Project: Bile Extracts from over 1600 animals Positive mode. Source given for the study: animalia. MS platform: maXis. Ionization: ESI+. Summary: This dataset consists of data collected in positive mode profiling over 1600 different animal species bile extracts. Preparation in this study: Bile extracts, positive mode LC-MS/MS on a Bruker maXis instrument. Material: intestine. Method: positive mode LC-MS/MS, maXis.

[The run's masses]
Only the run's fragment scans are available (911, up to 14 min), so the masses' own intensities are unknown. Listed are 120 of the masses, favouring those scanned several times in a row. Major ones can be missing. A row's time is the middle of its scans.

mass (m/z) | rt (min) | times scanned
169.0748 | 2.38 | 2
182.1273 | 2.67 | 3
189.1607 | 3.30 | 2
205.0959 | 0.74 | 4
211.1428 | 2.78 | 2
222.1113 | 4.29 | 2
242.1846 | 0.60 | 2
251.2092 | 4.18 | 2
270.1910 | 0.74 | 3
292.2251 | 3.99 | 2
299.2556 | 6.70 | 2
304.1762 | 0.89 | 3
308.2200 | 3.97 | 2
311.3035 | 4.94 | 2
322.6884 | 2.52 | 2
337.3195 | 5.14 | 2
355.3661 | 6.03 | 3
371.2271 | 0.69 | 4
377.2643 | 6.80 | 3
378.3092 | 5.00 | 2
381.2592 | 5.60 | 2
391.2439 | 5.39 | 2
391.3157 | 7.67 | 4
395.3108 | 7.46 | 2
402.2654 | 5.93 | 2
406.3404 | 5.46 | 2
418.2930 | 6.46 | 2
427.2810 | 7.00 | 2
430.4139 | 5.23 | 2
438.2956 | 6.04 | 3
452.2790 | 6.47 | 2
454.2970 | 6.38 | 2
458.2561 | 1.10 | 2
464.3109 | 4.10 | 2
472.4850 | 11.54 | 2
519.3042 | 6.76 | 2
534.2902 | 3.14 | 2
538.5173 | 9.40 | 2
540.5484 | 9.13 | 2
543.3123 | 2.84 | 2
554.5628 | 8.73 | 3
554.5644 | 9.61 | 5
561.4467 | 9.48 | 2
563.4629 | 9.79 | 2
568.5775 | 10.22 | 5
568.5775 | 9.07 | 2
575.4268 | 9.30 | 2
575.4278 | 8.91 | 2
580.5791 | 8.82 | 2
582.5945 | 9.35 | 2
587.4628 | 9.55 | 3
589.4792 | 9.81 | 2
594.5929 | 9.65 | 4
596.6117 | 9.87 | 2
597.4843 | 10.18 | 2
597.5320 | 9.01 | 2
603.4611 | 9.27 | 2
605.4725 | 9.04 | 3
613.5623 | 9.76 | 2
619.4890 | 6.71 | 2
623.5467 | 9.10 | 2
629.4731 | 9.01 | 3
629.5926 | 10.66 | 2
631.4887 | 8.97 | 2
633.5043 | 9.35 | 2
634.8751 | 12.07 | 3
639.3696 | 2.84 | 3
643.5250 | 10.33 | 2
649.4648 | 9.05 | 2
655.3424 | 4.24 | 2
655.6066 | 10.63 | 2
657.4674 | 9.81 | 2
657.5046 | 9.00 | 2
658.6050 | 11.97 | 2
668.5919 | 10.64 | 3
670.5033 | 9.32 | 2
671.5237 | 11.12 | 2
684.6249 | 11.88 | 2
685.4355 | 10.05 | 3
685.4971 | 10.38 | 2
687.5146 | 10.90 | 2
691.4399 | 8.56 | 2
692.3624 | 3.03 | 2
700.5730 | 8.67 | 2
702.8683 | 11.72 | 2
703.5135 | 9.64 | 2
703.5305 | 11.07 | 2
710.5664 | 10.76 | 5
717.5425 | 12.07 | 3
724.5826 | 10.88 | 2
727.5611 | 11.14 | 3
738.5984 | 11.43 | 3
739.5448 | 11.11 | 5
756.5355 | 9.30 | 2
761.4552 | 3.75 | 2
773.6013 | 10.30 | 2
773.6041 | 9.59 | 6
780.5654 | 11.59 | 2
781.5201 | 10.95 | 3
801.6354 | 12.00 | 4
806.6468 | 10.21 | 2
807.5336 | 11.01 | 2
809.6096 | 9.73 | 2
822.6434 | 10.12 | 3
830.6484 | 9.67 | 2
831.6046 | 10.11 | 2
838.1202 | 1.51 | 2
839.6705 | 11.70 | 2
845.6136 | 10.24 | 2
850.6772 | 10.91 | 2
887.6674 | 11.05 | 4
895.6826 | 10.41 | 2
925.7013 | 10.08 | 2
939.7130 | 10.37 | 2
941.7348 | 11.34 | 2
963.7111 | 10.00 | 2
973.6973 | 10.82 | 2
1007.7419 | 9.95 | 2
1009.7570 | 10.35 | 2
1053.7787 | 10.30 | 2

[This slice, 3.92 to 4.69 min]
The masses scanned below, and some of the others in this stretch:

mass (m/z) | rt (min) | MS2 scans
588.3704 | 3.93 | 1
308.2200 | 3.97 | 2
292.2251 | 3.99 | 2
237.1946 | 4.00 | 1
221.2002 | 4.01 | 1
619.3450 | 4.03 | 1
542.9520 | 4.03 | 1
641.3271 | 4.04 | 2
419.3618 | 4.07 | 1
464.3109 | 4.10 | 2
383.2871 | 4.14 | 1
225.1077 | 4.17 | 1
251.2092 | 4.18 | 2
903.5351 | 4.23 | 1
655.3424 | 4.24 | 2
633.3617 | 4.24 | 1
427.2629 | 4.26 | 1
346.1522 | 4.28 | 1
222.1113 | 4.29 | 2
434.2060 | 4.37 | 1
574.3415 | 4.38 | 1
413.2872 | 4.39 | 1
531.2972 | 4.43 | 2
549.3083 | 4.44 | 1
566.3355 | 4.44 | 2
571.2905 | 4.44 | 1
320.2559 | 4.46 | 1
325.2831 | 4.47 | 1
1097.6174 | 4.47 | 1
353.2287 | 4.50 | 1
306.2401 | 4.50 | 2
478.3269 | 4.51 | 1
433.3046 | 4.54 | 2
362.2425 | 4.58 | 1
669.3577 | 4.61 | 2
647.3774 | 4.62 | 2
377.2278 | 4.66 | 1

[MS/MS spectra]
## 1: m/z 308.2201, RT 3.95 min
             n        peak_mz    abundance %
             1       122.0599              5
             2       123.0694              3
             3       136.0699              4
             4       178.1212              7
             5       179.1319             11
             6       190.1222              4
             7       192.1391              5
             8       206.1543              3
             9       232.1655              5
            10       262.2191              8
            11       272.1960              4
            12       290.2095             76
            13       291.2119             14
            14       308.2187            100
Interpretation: Likely formula C18H29NO3 ([M+H]+, ion C18H30NO3+). A better scan would help confirm this.
Candidates for C18H29NO3 [M+H]+, with the chance of each: O=C(O)CC1(CN2CC3(CCCCC3)CC2=O)CCCCC1 0.25 | not listed 0.75
Assigned peaks: 308.2187: precursor | 290.2095: C18H28NO2+ loss of H2O | 190.1222: C12H16NO+ | 178.1212: C11H16NO+ | 122.0599: C7H8NO+

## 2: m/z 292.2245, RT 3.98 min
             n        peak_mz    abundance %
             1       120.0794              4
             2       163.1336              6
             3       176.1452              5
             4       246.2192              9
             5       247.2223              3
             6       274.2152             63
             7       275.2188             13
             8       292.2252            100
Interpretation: Likely formula C18H29NO2 ([M+H]+, ion C18H30NO2+). A better scan would help confirm this.
Assigned peaks: 292.2252: precursor | 274.2152: C18H28NO+ loss of H2O | 246.2192: C17H28N+ loss of CH2O2 | 120.0794: C8H10N+

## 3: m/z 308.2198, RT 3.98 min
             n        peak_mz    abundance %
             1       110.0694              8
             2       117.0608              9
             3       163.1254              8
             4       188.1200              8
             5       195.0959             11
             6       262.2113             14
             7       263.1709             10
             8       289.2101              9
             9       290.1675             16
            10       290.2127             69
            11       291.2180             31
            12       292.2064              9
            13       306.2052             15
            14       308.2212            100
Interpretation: Ion formula probably C18H30NO3+.

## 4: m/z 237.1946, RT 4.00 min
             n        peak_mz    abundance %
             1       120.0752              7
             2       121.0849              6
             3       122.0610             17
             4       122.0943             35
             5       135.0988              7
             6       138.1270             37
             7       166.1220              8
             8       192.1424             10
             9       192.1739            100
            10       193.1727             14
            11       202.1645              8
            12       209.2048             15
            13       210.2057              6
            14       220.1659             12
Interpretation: Likely formula C14H24N2O ([M+H]+, ion C14H25N2O+).
Assigned peaks: 192.1739: C13H22N+ loss of CH3NO | 166.1220: C10H16NO+ loss of C4H9N | 138.1270: C9H16N+ loss of C5H9NO | 122.0943: C8H12N+

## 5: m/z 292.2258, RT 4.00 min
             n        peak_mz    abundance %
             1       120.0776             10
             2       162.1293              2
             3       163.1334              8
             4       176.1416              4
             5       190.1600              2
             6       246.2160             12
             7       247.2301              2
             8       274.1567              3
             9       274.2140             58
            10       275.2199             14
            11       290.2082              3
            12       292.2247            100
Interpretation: Likely formula C18H29NO2 ([M+H]+, ion C18H30NO2+). A better scan would help confirm this.
Assigned peaks: 292.2247: precursor | 274.2140: C18H28NO+ loss of H2O | 176.1416: C12H18N+

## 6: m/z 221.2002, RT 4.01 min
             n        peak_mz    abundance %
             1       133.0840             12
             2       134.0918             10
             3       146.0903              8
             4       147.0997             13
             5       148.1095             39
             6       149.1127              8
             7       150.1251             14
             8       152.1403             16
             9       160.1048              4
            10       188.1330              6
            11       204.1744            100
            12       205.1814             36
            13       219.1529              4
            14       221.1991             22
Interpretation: Losses from the precursor: NH3 to 204.1744.

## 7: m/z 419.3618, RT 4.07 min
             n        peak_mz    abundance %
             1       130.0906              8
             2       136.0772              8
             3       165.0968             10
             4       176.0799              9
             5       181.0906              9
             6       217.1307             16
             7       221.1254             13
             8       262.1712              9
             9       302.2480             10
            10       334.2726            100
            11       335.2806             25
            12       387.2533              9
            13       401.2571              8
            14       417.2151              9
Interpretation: Ion formula probably C26H47N2O2+.
Assigned peaks: 334.2726: C21H36NO2+ loss of C5H11N | 302.2480: C20H32NO+ | 221.1254: C12H17N2O2+ | 217.1307: C13H17N2O+

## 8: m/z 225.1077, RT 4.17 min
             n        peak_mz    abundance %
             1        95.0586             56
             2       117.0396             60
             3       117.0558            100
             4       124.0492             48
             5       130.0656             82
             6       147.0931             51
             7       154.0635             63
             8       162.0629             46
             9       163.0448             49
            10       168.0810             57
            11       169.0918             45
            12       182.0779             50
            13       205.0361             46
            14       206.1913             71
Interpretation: The ion is C10H18NaO4+. Another ion of the same compound would help confirm this.

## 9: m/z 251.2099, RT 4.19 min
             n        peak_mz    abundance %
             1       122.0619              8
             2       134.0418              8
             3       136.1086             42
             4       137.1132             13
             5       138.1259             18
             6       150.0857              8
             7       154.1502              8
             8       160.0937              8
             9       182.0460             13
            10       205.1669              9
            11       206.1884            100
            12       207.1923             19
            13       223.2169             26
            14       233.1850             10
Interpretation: Losses from the precursor: CH3NO to 206.1884.

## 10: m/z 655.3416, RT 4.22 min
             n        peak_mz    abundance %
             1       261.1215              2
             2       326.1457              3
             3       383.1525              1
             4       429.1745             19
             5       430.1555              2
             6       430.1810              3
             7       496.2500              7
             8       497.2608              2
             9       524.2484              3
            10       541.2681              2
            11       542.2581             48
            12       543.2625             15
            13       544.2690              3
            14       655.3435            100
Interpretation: Likely formula C31H48N6O8 ([M+Na]+, ion C31H48N6NaO8+). Likely class: Polypeptides. Another ion of the same compound would help confirm this.

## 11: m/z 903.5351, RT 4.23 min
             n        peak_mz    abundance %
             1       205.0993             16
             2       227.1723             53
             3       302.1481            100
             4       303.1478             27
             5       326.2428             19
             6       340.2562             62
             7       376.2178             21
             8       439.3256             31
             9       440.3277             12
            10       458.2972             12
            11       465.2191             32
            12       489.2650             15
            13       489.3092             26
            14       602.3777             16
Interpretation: Ion formula probably C48H71N8O9+.
Assigned peaks: 340.2562: C18H34N3O3+ | 302.1481: C16H20N3O3+ | 205.0993: C16H13+

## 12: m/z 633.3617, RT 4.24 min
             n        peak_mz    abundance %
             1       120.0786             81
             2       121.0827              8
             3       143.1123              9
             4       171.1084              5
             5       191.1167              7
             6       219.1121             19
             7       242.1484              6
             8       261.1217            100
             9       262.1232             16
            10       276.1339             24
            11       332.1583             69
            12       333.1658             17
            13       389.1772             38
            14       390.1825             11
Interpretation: Elutes with scan 10, and the two masses fit one molecule, C31H48N6O8, as [M+Na]+ there and [M+H]+ here. The ion is then C31H49N6O8+.
Assigned peaks: 332.1583: C17H22N3O4+ | 261.1217: C14H17N2O3+ | 242.1484: C11H20N3O3+ | 219.1121: C12H15N2O2+ | 191.1167: C11H15N2O+ | 120.0786: C8H10N+

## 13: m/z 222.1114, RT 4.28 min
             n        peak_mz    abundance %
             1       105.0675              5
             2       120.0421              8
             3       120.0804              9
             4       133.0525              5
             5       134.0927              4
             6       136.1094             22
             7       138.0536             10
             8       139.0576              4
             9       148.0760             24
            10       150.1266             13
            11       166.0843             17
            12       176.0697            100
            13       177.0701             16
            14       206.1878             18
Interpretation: Likely formula C12H15NO3 ([M+H]+, ion C12H16NO3+). A better scan would help confirm this.
Assigned peaks: 176.0697: C10H10NO2+ loss of C2H6O | 166.0843: C9H12NO2+ loss of C3H4O | 150.1266: C10H16N+ loss of C2O3 | 138.0536: C7H8NO2+ loss of C5H8O | 120.0804: C8H10N+

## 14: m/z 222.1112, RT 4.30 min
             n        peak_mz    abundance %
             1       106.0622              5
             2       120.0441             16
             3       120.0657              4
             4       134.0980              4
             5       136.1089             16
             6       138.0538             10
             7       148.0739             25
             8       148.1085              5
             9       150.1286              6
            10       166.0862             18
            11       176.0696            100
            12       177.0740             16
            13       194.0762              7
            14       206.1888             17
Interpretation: Likely formula C12H15NO3 ([M+H]+, ion C12H16NO3+). A better scan would help confirm this.
Assigned peaks: 176.0696: C10H10NO2+ loss of C2H6O | 166.0862: C9H12NO2+ loss of C3H4O | 148.0739: C9H10NO+ loss of C3H6O2 | 138.0538: C7H8NO2+ loss of C5H8O | 120.0657: C4H10NO3+ | 120.0441: C7H6NO+

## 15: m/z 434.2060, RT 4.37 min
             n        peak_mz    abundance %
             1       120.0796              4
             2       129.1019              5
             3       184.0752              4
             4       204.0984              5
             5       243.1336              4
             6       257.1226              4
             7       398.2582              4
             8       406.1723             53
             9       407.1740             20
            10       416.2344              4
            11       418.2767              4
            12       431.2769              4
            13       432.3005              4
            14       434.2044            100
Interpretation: Losses from the precursor: C2H4 to 406.1723. Low-mass fragments fit 120.0796 C8H10N+.

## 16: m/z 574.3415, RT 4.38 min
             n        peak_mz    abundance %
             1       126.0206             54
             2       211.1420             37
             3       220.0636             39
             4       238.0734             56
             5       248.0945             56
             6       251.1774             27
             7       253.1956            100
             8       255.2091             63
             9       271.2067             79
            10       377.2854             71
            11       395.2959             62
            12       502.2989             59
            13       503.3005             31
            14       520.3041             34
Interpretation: Tentatively CC(CCC(O)C(C)C(=O)NCCS(=O)(=O)O)C1CCC2C3C(O)CC4CC(O)CCC4(C)C3CC(O)C12C or a related isomer (C29H51NO8S, [M+H]+). Likely class: Steroids and steroid derivatives. A better scan would help confirm this.
Candidates for C29H51NO8S [M+H]+, with the chance of each: CC(CCC(O)C(C)C(=O)NCCS(=O)(=O)O)C1CCC2C3C(O)CC4CC(O)CCC4(C)C3CC(O)C12C 0.17 | not listed 0.83
Assigned peaks: 520.3041: C29H46NO5S+ loss of 3 H2O | 503.3005: C26H47O7S+ loss of C3H5NO | 502.2989: C29H44NO4S+ | 271.2067: C16H31OS+ | 255.2091: C19H27+ | 253.1956: C16H29S+ | 251.1774: C19H23+ | 248.0945: C10H18NO4S+ | 238.0734: C8H16NO5S+ | 220.0636: C8H14NO4S+ | 126.0206: C2H8NO3S+

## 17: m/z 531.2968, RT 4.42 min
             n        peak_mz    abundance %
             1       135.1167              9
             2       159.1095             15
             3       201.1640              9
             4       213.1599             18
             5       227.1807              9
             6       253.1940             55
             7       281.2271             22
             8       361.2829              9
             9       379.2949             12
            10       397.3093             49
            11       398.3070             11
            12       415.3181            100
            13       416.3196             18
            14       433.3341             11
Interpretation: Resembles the [M+H-H2O]+ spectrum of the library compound (CC(CCCC(C)(O)COS(=O)(=O)O)C1CCC2C3C(O)CC4CC(O)CCC4(C)C3CC(O)C12C, m/z 515.3037); the precursor differs by +O. Ion formula C27H47O8S+. Treat the relationship as a lead only.
Assigned peaks: 415.3181: C24H47O3S+ | 397.3093: C24H45O2S+ | 281.2271: C18H33S+ | 253.1940: C19H25+ | 227.1807: C14H27S+ | 135.1167: C10H15+

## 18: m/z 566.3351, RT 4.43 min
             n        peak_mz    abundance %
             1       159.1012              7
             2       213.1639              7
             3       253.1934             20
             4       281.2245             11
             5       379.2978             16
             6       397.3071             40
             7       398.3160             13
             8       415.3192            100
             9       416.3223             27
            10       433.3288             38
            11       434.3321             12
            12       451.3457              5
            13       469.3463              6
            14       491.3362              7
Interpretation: Tentatively 5beta-scymnol sulfate, CC(CCC(O)C(CO)COS(=O)(=O)O)C1CCC2C3C(O)CC4CC(O)CCC4(C)C3CC(O)C12C or a related isomer (C27H48O9S, [M+NH4]+). Likely class: Steroids and steroid derivatives.
Candidates for C27H48O9S [M+NH4]+, with the chance of each: 5beta-scymnol sulfate, CC(CCC(O)C(CO)COS(=O)(=O)O)C1CCC2C3C(O)CC4CC(O)CCC4(C)C3CC(O)C12C 0.18 | not listed 0.82
Assigned peaks: 491.3362: C26H51O6S+ loss of CHNO3 | 469.3463: C27H49O6+ loss of H3NO3S | 433.3288: C24H49O4S+ | 415.3192: C24H47O3S+ | 379.2978: C24H43OS+ | 281.2245: C21H29+ | 253.1934: C19H25+ | 159.1012: C8H15O3+

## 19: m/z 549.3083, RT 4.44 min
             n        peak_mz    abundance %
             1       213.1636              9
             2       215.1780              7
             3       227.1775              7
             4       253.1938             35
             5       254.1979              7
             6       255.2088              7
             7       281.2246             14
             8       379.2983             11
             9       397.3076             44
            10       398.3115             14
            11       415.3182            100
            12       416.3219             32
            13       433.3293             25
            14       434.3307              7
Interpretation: Appears at about the same time as scan 18, and the two masses fit one molecule, C27H48O9S, as [M+NH4]+ there and [M+H]+ here. That would make the ion C27H49O9S+.
Assigned peaks: 433.3293: C24H49O4S+ | 415.3182: C24H47O3S+ | 397.3076: C24H45O2S+ | 379.2983: C24H43OS+ | 281.2246: C21H29+ | 255.2088: C19H27+ | 253.1938: C19H25+ | 227.1775: C17H23+ | 215.1780: C16H23+ | 213.1636: C16H21+

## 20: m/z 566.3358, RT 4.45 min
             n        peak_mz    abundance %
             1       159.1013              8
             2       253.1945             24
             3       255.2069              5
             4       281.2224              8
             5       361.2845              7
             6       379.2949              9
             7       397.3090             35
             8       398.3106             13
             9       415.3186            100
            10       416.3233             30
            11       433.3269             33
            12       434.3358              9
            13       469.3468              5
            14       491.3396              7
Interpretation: Tentatively 5beta-scymnol sulfate, CC(CCC(O)C(CO)COS(=O)(=O)O)C1CCC2C3C(O)CC4CC(O)CCC4(C)C3CC(O)C12C or a related isomer (C27H48O9S, [M+NH4]+). Likely class: Steroids and steroid derivatives.
Candidates for C27H48O9S [M+NH4]+, with the chance of each: 5beta-scymnol sulfate, CC(CCC(O)C(CO)COS(=O)(=O)O)C1CCC2C3C(O)CC4CC(O)CCC4(C)C3CC(O)C12C 0.18 | not listed 0.82
Assigned peaks: 491.3396: C26H51O6S+ loss of CHNO3 | 469.3468: C27H49O6+ loss of H3NO3S | 415.3186: C24H47O3S+ | 397.3090: C24H45O2S+ | 281.2224: C21H29+ | 255.2069: C19H27+ | 253.1945: C19H25+ | 159.1013: C8H15O3+

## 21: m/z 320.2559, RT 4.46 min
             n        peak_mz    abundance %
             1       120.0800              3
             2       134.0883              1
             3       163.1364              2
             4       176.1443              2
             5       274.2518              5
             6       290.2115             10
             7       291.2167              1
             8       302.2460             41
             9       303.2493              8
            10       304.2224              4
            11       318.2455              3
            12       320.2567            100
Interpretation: The ion is C20H34NO2+.
Assigned peaks: 320.2567: precursor | 304.2224: C19H30NO2+ loss of CH4 | 302.2460: C20H32NO+ loss of H2O | 290.2115: C18H28NO2+ loss of C2H6 | 274.2518: C19H32N+ loss of CH2O2 | 120.0800: C8H10N+

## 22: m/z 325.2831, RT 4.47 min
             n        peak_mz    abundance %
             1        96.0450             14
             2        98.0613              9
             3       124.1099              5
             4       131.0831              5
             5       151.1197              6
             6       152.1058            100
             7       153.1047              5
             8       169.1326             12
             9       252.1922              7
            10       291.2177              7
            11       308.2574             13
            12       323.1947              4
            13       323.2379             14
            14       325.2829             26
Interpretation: Likely formula C19H36N2O2 ([M+H]+, ion C19H37N2O2+).
Assigned peaks: 325.2829: precursor | 308.2574: C19H34NO2+ loss of NH3 | 252.1922: C15H26NO2+ loss of C4H11N | 169.1326: C9H17N2O+ | 152.1058: C9H14NO+ | 124.1099: C8H14N+ | 96.0450: C5H6NO+

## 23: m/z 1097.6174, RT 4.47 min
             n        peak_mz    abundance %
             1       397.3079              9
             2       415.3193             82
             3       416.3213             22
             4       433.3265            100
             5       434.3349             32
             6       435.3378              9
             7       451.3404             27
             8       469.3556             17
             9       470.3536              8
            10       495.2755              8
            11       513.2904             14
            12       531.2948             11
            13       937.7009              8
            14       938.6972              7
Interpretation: Elutes with scan 18, and the two masses fit one molecule, C27H48O9S, as [M+NH4]+ there and [2M+H]+ here. The ion is then C54H97O18S2+.
Assigned peaks: 433.3265: C27H45O4+

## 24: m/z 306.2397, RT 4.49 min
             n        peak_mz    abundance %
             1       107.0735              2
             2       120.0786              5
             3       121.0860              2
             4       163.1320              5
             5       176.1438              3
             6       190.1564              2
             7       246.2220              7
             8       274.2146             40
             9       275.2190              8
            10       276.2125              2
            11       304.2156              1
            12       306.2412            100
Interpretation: The ion is C19H32NO2+. A better scan would help confirm this.
Assigned peaks: 306.2412: precursor | 274.2146: C18H28NO+ loss of CH4O | 190.1564: C13H20N+ | 120.0786: C8H10N+

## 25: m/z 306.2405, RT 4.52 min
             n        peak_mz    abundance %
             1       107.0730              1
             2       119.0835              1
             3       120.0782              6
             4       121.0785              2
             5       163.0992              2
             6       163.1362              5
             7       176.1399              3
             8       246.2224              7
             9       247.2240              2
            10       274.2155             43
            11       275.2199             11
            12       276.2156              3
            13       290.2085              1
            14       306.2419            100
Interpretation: The ion is C19H32NO2+. A better scan would help confirm this.
Assigned peaks: 306.2419: precursor | 274.2155: C18H28NO+ loss of CH4O

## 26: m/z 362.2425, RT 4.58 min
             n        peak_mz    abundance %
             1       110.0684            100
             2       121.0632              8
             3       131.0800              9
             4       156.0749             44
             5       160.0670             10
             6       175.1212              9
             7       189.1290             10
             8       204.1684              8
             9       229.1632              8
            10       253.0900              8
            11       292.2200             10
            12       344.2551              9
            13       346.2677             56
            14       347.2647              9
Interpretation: Ion formula probably C20H32N3O3+.

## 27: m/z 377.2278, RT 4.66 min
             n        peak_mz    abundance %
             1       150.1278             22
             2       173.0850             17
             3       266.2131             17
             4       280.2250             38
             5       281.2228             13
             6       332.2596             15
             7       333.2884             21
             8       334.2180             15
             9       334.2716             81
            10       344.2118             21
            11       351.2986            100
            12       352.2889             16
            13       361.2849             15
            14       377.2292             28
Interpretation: Low-mass fragments fit 150.1278 C10H16N+.

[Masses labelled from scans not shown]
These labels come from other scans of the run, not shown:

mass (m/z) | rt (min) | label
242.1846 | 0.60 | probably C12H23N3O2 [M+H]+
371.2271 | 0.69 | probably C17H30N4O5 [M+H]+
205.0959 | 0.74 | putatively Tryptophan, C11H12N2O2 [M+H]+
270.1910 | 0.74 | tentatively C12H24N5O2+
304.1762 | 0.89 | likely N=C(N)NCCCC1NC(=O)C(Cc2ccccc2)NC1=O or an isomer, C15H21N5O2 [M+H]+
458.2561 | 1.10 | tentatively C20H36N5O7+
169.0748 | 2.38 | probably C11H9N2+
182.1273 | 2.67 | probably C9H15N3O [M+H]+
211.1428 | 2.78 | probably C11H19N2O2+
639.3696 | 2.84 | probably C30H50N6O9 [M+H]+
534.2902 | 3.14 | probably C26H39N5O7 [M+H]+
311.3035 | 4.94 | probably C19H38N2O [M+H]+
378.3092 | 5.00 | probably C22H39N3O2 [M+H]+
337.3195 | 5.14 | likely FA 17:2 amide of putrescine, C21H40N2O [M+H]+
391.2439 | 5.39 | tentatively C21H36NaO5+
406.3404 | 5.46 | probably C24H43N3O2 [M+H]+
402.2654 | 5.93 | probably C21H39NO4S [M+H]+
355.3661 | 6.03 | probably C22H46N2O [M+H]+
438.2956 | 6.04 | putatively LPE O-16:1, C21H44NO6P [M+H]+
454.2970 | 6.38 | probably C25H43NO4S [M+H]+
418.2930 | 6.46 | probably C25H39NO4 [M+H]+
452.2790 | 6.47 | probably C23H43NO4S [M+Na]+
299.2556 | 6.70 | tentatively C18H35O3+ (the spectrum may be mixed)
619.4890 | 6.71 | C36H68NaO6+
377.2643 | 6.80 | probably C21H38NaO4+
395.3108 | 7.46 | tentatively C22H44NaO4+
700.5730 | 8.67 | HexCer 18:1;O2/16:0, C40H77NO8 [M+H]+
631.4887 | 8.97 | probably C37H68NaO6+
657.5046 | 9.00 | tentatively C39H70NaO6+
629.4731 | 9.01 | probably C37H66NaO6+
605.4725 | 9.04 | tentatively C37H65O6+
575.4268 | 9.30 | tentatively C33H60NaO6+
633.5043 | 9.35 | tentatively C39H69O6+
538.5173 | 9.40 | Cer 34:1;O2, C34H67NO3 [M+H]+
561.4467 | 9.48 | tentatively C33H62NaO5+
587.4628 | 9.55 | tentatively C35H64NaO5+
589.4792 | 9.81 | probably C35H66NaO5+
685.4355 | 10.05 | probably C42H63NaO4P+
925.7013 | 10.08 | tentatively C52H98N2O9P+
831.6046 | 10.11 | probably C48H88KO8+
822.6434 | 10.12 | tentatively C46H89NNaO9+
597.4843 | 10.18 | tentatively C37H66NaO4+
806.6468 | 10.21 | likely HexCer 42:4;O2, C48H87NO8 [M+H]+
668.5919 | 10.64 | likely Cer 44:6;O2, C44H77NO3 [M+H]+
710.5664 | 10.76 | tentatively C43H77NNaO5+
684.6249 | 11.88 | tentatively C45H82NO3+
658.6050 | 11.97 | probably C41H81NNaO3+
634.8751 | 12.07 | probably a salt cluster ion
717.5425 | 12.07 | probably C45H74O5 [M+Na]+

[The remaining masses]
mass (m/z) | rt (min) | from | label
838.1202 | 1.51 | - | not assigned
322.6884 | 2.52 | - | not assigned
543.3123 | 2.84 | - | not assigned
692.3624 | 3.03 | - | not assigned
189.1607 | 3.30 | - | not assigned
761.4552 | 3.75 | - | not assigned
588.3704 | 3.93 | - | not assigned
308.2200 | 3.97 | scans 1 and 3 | probably C18H29NO3 [M+H]+
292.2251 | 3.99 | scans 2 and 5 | probably C18H29NO2 [M+H]+
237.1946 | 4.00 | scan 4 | probably C14H24N2O [M+H]+
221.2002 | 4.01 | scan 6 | not assigned
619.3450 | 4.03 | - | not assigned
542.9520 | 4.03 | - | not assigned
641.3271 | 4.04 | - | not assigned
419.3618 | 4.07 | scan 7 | tentatively C26H47N2O2+
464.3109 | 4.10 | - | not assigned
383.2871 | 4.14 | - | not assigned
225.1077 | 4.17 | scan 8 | probably C10H18NaO4+
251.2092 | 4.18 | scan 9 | not assigned
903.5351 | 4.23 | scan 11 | tentatively C48H71N8O9+
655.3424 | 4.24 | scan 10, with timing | probably [M+Na]+ of the molecule that gives 633.3617 (C31H48N6O8)
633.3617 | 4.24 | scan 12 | probably C31H48N6O8 [M+H]+
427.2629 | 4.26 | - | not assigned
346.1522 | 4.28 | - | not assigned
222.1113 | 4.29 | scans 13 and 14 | probably C12H15NO3 [M+H]+
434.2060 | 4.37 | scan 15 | not assigned
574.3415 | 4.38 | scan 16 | tentatively CC(CCC(O)C(C)C(=O)NCCS(=O)(=O)O)C1CCC2C3C(O)CC4CC(O)CCC4(C)C3CC(O)C12C or an isomer, C29H51NO8S [M+H]+
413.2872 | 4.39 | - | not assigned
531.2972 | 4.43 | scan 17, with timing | probably [M+H-H2O]+ of the molecule that gives 566.3355 (tentatively 5beta-scymnol sulfate or an isomer)
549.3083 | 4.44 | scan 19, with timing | probably [M+H]+ of the molecule that gives 566.3355 (tentatively 5beta-scymnol sulfate or an isomer)
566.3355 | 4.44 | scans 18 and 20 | tentatively 5beta-scymnol sulfate or an isomer, C27H48O9S [M+NH4]+
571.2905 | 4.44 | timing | probably [M+Na]+ of the molecule that gives 566.3355 (tentatively 5beta-scymnol sulfate or an isomer)
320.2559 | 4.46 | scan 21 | C20H34NO2+
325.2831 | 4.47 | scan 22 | probably C19H36N2O2 [M+H]+
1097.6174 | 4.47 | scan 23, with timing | probably [2M+H]+ of the molecule that gives 566.3355 (tentatively 5beta-scymnol sulfate or an isomer)
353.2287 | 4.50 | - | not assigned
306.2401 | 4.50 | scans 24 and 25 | probably C19H32NO2+
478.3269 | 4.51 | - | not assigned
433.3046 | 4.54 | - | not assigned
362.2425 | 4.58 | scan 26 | tentatively C20H32N3O3+
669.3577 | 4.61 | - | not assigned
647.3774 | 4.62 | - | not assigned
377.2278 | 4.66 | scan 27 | not assigned
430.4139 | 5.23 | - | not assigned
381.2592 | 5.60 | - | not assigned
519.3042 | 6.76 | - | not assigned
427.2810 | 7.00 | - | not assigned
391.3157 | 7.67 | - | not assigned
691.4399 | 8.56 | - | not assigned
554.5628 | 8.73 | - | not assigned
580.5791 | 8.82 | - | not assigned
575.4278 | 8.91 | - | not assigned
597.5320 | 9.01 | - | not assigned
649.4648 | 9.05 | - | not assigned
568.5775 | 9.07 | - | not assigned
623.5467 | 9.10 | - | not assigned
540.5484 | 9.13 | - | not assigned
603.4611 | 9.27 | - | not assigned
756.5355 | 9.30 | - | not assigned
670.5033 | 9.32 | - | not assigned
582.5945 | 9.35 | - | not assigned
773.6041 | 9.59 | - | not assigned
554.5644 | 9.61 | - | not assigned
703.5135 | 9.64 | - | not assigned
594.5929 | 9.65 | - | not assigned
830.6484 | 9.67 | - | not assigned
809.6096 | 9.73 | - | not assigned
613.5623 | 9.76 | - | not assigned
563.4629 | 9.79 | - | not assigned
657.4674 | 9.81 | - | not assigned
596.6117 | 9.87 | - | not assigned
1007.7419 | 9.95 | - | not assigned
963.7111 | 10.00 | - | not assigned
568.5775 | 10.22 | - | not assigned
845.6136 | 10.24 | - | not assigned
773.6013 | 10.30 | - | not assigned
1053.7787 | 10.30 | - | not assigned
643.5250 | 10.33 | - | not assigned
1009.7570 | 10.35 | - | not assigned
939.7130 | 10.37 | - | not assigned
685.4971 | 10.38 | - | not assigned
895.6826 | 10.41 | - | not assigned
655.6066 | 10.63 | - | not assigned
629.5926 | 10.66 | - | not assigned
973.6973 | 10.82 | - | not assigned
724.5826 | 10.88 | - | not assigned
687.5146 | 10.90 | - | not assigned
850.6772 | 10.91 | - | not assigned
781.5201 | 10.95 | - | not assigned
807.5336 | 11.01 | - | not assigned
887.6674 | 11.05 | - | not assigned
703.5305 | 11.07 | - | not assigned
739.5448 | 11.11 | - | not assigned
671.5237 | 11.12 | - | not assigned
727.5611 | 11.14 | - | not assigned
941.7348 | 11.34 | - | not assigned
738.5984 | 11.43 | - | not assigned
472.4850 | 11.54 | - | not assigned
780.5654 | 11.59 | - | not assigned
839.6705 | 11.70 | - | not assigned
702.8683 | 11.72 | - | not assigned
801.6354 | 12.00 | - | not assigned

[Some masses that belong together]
- At 4.24 min, 2 masses probably come from one molecule, C31H48N6O8: 633.3617 [M+H]+ and 655.3424 [M+Na]+.
- At 4.44 min, 5 masses probably come from one molecule, tentatively 5beta-scymnol sulfate or an isomer (C27H48O9S): 566.3355 [M+NH4]+, 549.3083 [M+H]+, 571.2905 [M+Na]+, 531.2972 [M+H-H2O]+ and 1097.6174 [2M+H]+.